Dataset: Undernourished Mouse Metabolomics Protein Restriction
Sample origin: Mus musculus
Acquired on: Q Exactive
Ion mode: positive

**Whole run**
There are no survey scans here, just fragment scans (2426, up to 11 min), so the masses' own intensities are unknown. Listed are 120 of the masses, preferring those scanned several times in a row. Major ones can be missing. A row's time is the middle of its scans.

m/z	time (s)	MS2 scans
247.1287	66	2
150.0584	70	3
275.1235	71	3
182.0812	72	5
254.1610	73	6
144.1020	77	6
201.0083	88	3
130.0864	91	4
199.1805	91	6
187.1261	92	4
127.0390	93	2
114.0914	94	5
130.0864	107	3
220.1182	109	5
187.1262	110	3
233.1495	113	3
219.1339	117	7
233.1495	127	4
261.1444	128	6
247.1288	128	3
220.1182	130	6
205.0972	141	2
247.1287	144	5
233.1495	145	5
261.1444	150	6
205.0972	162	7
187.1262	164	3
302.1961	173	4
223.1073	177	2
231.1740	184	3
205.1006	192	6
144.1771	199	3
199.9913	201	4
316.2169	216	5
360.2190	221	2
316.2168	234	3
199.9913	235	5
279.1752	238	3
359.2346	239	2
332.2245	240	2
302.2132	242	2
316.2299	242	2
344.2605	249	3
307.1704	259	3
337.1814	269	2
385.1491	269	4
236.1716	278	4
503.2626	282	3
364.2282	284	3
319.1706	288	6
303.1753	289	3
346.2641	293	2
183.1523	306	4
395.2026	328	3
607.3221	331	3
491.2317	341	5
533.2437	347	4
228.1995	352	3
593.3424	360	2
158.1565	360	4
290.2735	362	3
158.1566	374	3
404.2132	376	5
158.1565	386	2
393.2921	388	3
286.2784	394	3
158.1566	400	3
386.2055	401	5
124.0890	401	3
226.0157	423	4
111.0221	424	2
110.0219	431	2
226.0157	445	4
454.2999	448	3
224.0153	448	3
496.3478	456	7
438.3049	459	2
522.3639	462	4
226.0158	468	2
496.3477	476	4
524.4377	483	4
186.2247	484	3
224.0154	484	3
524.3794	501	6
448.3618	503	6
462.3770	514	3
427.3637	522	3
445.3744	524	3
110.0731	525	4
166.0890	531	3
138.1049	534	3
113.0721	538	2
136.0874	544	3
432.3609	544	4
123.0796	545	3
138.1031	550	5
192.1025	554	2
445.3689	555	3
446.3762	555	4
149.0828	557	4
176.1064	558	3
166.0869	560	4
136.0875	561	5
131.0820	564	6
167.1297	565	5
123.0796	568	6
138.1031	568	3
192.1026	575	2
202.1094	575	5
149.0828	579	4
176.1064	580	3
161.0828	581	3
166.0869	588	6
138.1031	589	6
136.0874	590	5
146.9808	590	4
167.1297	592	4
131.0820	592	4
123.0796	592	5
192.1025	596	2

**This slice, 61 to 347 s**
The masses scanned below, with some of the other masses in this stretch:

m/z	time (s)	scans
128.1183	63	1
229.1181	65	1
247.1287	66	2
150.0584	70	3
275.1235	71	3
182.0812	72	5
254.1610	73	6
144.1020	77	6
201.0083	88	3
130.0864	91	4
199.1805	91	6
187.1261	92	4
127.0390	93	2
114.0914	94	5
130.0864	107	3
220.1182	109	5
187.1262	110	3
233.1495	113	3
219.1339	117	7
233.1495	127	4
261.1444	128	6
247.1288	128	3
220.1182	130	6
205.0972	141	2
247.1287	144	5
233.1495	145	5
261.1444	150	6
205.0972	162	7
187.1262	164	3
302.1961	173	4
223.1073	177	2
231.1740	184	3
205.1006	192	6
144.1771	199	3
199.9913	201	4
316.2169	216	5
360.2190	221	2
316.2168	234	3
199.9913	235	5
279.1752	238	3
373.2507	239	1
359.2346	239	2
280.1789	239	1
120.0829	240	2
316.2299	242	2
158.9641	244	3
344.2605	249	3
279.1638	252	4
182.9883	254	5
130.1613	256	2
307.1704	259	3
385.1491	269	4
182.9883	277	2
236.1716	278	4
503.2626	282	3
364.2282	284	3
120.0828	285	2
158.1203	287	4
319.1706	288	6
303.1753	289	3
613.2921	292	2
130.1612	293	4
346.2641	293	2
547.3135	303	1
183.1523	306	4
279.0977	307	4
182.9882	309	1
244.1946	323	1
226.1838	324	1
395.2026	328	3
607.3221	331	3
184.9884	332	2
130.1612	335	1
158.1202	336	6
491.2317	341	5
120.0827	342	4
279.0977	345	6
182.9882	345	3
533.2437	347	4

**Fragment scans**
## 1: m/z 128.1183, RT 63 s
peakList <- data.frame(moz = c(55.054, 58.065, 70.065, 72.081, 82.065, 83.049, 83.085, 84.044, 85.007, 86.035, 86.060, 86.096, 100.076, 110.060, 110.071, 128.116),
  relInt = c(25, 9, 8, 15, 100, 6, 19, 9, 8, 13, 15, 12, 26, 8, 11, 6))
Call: Assigned product ions: 86.096 C5H12N+, 82.065 C5H8N+, 72.081 C4H10N+, 70.065 C4H8N+, 58.065 C3H8N+, 55.054 C4H7+. Composition C6H14N3+; not identified further. (p = 0.99)

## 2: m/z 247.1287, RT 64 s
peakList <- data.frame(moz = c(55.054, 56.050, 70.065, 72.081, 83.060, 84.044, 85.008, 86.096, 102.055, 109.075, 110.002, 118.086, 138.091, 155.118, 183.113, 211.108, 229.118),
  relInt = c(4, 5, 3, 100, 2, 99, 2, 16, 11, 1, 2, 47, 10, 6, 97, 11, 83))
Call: Assigned product ions: 229.118 C10H17N2O4+, 183.113 C9H15N2O2+, 84.044 C4H6NO+, 72.081 C4H10N+. Tentatively H-glu-val-oh, CC(C)C(NC(=O)C(N)CCC(=O)O)C(=O)O or a related isomer (C10H18N2O5, [M+H]+). (p = 0.66) Class: Carboxylic acids and derivatives.

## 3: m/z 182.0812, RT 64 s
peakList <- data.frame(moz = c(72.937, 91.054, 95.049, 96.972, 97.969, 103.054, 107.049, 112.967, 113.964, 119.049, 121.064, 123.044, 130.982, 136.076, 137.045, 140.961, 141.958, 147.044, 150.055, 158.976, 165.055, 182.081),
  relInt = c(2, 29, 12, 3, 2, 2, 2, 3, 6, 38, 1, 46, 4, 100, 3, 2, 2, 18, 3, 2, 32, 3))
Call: Peaks explained: 136.076 C8H10NO+, 123.044 C7H7O2+, 119.049 C8H7O+. Composition C9H12NO3+; not identified further. (p = 1.00) Class: Carboxylic acids and derivatives.

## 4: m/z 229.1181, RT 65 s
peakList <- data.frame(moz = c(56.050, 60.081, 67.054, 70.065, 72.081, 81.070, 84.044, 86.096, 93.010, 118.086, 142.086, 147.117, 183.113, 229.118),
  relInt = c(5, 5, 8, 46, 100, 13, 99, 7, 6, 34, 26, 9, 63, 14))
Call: Appears at about the same time as scan 2, and together they fit one molecule, C10H18N2O5, as [M+H]+ there and [M+H-H2O]+ here. So this ion is probably C10H17N2O4+.

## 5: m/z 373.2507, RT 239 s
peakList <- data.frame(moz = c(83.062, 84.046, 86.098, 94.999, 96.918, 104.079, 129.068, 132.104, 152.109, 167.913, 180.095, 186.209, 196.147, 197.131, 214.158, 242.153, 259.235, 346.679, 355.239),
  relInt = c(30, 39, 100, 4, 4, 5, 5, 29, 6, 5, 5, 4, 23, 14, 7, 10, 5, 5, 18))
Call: Assigned ions: 355.239 C22H31N2O2+, 242.153 C16H20NO+, 214.158 C15H20N+. Best ion formula, uncertain: C22H33N2O3+.

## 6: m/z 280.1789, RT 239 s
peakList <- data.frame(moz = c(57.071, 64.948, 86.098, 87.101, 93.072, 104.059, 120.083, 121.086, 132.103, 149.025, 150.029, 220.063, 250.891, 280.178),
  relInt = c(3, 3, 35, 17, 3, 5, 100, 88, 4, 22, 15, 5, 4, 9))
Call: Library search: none. No confident formula.

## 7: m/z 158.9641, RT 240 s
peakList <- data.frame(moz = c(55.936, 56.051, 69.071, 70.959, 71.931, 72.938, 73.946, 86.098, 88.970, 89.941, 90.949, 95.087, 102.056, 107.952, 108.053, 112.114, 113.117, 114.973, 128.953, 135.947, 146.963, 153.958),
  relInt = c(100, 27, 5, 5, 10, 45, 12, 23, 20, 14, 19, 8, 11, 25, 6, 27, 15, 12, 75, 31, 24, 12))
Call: Likely salt cluster ion. (p = 0.80)

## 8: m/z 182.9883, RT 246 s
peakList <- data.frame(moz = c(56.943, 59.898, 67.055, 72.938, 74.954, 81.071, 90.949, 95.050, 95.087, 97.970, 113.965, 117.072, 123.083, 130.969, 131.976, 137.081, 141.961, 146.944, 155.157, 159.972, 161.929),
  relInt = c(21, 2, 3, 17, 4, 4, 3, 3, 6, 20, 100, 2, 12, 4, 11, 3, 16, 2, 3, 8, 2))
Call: Likely inorganic or metal-containing ion. (p = 0.80)

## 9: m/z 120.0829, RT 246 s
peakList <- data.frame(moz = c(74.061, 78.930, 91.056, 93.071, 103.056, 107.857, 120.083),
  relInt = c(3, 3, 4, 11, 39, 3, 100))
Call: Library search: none. No confident formula. Precursor loses NH3 to 103.056, HCN to 93.071.

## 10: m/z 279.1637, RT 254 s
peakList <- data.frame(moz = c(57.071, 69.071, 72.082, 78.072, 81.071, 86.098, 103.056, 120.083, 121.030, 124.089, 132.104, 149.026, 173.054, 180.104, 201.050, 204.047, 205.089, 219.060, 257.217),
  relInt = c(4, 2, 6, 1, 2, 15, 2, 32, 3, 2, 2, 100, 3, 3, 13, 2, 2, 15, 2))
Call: Best ion formula, uncertain: C12H24NO6+. The selected precursor is its M+1 isotope peak.

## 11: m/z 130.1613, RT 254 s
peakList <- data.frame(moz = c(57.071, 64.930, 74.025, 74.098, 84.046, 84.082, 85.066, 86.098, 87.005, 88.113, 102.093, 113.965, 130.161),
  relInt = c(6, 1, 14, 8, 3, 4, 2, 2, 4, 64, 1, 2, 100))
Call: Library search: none. No confident formula. Precursor loses C3H6 to 88.113, C4H8 to 74.098.

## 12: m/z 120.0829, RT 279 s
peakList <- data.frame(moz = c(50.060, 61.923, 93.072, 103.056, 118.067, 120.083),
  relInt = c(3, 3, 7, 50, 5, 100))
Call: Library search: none. No confident formula. Precursor loses NH3 to 103.056, HCN to 93.072.

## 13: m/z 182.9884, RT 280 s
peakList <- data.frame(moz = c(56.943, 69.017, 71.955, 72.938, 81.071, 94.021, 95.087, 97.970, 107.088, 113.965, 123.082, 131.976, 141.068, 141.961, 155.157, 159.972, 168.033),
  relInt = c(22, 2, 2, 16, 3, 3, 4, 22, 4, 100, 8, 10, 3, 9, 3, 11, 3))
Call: Likely inorganic or metal-containing ion. (p = 0.80)

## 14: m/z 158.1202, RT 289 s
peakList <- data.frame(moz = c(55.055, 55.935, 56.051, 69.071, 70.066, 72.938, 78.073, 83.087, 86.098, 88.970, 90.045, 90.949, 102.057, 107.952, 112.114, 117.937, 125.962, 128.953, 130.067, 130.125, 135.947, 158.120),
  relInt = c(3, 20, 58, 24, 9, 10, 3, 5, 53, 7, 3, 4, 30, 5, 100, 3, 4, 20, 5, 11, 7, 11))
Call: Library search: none. No confident formula. Precursor loses CO to 130.125, CH2O2 to 112.114, C4H8 to 102.057.

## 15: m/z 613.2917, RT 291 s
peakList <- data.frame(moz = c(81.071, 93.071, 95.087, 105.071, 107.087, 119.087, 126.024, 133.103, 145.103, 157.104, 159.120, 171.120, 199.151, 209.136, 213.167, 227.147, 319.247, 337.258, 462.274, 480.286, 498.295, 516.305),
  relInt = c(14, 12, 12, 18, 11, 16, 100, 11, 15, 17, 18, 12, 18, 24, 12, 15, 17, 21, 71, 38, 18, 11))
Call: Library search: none. No confident formula.

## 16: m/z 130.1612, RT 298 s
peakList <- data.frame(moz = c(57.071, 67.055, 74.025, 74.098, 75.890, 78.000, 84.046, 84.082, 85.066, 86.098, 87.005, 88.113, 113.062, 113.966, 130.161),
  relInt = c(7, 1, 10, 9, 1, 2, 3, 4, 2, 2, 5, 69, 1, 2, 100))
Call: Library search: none. No confident formula. Precursor loses C3H6 to 88.113, C4H8 to 74.098.

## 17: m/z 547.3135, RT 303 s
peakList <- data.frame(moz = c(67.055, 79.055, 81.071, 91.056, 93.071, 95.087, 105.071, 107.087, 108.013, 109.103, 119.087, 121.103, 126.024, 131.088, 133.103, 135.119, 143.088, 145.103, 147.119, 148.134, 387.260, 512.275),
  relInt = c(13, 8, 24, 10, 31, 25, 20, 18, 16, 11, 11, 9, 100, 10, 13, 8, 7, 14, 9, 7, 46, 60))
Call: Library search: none. No confident formula. Precursor loses H2O + NH3 to 512.275. Small ions: 148.134 C7H18NO2+.

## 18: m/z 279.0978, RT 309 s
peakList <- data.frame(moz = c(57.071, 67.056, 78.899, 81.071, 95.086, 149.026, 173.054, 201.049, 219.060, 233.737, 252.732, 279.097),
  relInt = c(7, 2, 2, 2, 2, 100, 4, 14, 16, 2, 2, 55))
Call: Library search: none. Candidate ion formulas, none certain: C13H15N2O5+, score 0.24.

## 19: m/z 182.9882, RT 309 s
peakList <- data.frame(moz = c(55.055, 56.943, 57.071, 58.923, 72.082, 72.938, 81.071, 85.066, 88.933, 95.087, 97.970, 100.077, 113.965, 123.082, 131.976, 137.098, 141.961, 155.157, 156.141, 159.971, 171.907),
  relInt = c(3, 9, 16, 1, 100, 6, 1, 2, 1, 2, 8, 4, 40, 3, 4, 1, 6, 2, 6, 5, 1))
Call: Likely inorganic or metal-containing ion. A better scan would help confirm this. (p = 0.78)

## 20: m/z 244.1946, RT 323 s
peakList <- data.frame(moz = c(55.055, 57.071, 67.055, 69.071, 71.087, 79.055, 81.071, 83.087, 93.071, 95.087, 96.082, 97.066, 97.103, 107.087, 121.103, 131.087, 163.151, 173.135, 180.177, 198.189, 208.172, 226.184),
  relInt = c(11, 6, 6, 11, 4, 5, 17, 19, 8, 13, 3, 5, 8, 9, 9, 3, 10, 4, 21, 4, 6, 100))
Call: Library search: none. No confident formula. Precursor loses H2O to 226.184, CH2O2 + H2O to 180.177.

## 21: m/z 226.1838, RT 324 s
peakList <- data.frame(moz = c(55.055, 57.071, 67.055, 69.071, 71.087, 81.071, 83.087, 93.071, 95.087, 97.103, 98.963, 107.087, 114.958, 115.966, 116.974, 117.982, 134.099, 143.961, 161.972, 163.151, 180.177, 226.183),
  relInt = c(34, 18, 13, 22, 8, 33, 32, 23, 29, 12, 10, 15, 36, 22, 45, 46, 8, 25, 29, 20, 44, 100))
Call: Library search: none. No confident formula. Precursor loses CH2O2 to 180.177.

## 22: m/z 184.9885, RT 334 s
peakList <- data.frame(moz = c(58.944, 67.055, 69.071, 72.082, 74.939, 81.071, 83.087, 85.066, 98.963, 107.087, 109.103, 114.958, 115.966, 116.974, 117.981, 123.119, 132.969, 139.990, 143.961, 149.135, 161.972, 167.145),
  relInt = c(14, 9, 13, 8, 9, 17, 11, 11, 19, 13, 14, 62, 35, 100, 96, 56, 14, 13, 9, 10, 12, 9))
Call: Likely inorganic or metal-containing ion. A better scan would help confirm this. (p = 0.78)

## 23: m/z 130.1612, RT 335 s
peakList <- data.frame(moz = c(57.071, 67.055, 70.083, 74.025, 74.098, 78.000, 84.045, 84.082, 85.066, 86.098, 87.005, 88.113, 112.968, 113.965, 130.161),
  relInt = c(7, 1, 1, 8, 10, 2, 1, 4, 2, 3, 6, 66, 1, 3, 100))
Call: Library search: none. No confident formula. Precursor loses C3H6 to 88.113, C4H8 to 74.098.

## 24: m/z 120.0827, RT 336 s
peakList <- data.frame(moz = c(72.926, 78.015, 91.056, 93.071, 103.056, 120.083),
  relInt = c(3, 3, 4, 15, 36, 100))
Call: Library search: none. No confident formula. Precursor loses NH3 to 103.056, HCN to 93.071.

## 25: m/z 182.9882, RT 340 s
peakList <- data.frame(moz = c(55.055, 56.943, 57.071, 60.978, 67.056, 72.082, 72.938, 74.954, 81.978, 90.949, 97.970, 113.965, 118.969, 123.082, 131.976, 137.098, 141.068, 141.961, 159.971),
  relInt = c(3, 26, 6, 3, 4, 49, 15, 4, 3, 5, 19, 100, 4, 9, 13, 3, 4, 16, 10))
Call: Likely inorganic or metal-containing ion. A better scan would help confirm this. (p = 0.78)

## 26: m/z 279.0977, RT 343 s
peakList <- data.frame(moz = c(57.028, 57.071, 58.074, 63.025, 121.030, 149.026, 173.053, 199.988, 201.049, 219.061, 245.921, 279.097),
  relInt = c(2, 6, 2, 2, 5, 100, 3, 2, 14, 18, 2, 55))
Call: Best ion formula, uncertain: C13H15N2O5+. This spectrum alone may not be enough to confirm it. (p = 0.77)

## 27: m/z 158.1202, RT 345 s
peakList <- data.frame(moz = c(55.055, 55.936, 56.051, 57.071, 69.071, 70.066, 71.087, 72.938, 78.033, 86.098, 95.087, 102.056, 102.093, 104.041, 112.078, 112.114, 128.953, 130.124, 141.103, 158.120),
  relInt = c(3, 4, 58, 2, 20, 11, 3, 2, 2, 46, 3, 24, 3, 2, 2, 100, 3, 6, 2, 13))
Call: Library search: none. No confident formula. Precursor loses CH2O2 to 112.114, C4H8 to 102.056.

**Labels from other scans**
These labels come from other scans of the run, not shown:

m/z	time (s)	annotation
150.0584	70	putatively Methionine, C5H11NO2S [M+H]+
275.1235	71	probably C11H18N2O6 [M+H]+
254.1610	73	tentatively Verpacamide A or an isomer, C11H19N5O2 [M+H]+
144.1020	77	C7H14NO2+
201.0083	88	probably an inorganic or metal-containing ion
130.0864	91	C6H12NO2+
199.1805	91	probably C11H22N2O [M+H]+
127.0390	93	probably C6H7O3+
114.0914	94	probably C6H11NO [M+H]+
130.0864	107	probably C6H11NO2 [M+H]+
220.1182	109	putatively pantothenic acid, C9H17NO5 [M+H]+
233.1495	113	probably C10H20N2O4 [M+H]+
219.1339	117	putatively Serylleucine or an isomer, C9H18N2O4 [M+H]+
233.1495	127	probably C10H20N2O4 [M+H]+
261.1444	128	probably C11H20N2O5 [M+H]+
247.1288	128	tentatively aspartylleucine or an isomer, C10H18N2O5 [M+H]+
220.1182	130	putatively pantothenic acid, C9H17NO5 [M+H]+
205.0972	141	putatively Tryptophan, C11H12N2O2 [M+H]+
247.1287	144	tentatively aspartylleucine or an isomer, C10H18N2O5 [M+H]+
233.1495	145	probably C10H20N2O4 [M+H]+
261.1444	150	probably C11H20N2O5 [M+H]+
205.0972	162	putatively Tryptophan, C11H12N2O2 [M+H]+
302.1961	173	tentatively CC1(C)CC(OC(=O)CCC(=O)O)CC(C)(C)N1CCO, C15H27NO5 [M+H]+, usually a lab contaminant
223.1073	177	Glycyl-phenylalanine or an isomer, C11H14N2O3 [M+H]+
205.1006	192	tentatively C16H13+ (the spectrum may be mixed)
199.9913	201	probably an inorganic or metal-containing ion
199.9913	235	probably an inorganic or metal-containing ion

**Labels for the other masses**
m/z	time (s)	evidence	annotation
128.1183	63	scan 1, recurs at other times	C6H14N3+ (perhaps background, or a peak's tail)
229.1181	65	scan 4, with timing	probably [M+H-H2O]+ of the molecule that gives 247.1287 (tentatively H-glu-val-oh or an isomer)
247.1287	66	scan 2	tentatively H-glu-val-oh or an isomer, C10H18N2O5 [M+H]+
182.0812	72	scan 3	C9H12NO3+
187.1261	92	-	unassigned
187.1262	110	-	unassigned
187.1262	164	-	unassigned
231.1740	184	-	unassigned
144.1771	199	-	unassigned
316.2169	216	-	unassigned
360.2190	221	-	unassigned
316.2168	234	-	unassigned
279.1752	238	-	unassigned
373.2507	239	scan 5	tentatively C22H33N2O3+
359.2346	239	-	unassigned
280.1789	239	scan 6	unassigned
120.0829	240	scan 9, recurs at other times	unassigned (perhaps background, or a peak's tail)
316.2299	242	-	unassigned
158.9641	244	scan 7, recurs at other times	probably a salt cluster ion (perhaps background, or a peak's tail)
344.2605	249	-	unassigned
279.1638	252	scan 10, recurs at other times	perhaps an isotope peak of C12H24NO6+ (perhaps background, or a peak's tail)
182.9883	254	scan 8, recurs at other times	probably an inorganic or metal-containing ion (perhaps background, or a peak's tail)
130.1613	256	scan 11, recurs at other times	unassigned (perhaps background, or a peak's tail)
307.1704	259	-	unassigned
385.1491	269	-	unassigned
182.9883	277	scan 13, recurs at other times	probably an inorganic or metal-containing ion (perhaps background, or a peak's tail)
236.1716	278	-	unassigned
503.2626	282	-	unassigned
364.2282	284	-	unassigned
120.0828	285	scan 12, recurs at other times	unassigned (perhaps background, or a peak's tail)
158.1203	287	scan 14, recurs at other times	unassigned (perhaps background, or a peak's tail)
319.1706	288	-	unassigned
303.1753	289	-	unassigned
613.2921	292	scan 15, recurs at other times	unassigned (perhaps background, or a peak's tail)
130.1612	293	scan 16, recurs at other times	unassigned (perhaps background, or a peak's tail)
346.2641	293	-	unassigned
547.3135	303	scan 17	unassigned
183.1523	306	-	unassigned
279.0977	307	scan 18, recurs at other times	unassigned (perhaps background, or a peak's tail)
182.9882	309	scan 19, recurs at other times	probably an inorganic or metal-containing ion (perhaps background, or a peak's tail)
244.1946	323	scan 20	unassigned
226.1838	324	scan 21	unassigned
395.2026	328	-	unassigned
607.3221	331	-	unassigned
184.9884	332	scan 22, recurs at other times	probably an inorganic or metal-containing ion (perhaps background, or a peak's tail)
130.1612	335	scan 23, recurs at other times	unassigned (perhaps background, or a peak's tail)
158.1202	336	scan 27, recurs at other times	unassigned (perhaps background, or a peak's tail)
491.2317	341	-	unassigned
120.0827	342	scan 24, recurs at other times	unassigned (perhaps background, or a peak's tail)
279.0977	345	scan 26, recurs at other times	tentatively C13H15N2O5+ (perhaps background, or a peak's tail)
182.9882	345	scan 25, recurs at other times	probably an inorganic or metal-containing ion (perhaps background, or a peak's tail)
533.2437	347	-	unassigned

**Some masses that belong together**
- At 66 s, 2 masses probably come from one molecule, tentatively H-glu-val-oh or an isomer (C10H18N2O5): 247.1287 [M+H]+ and 229.1181 [M+H-H2O]+.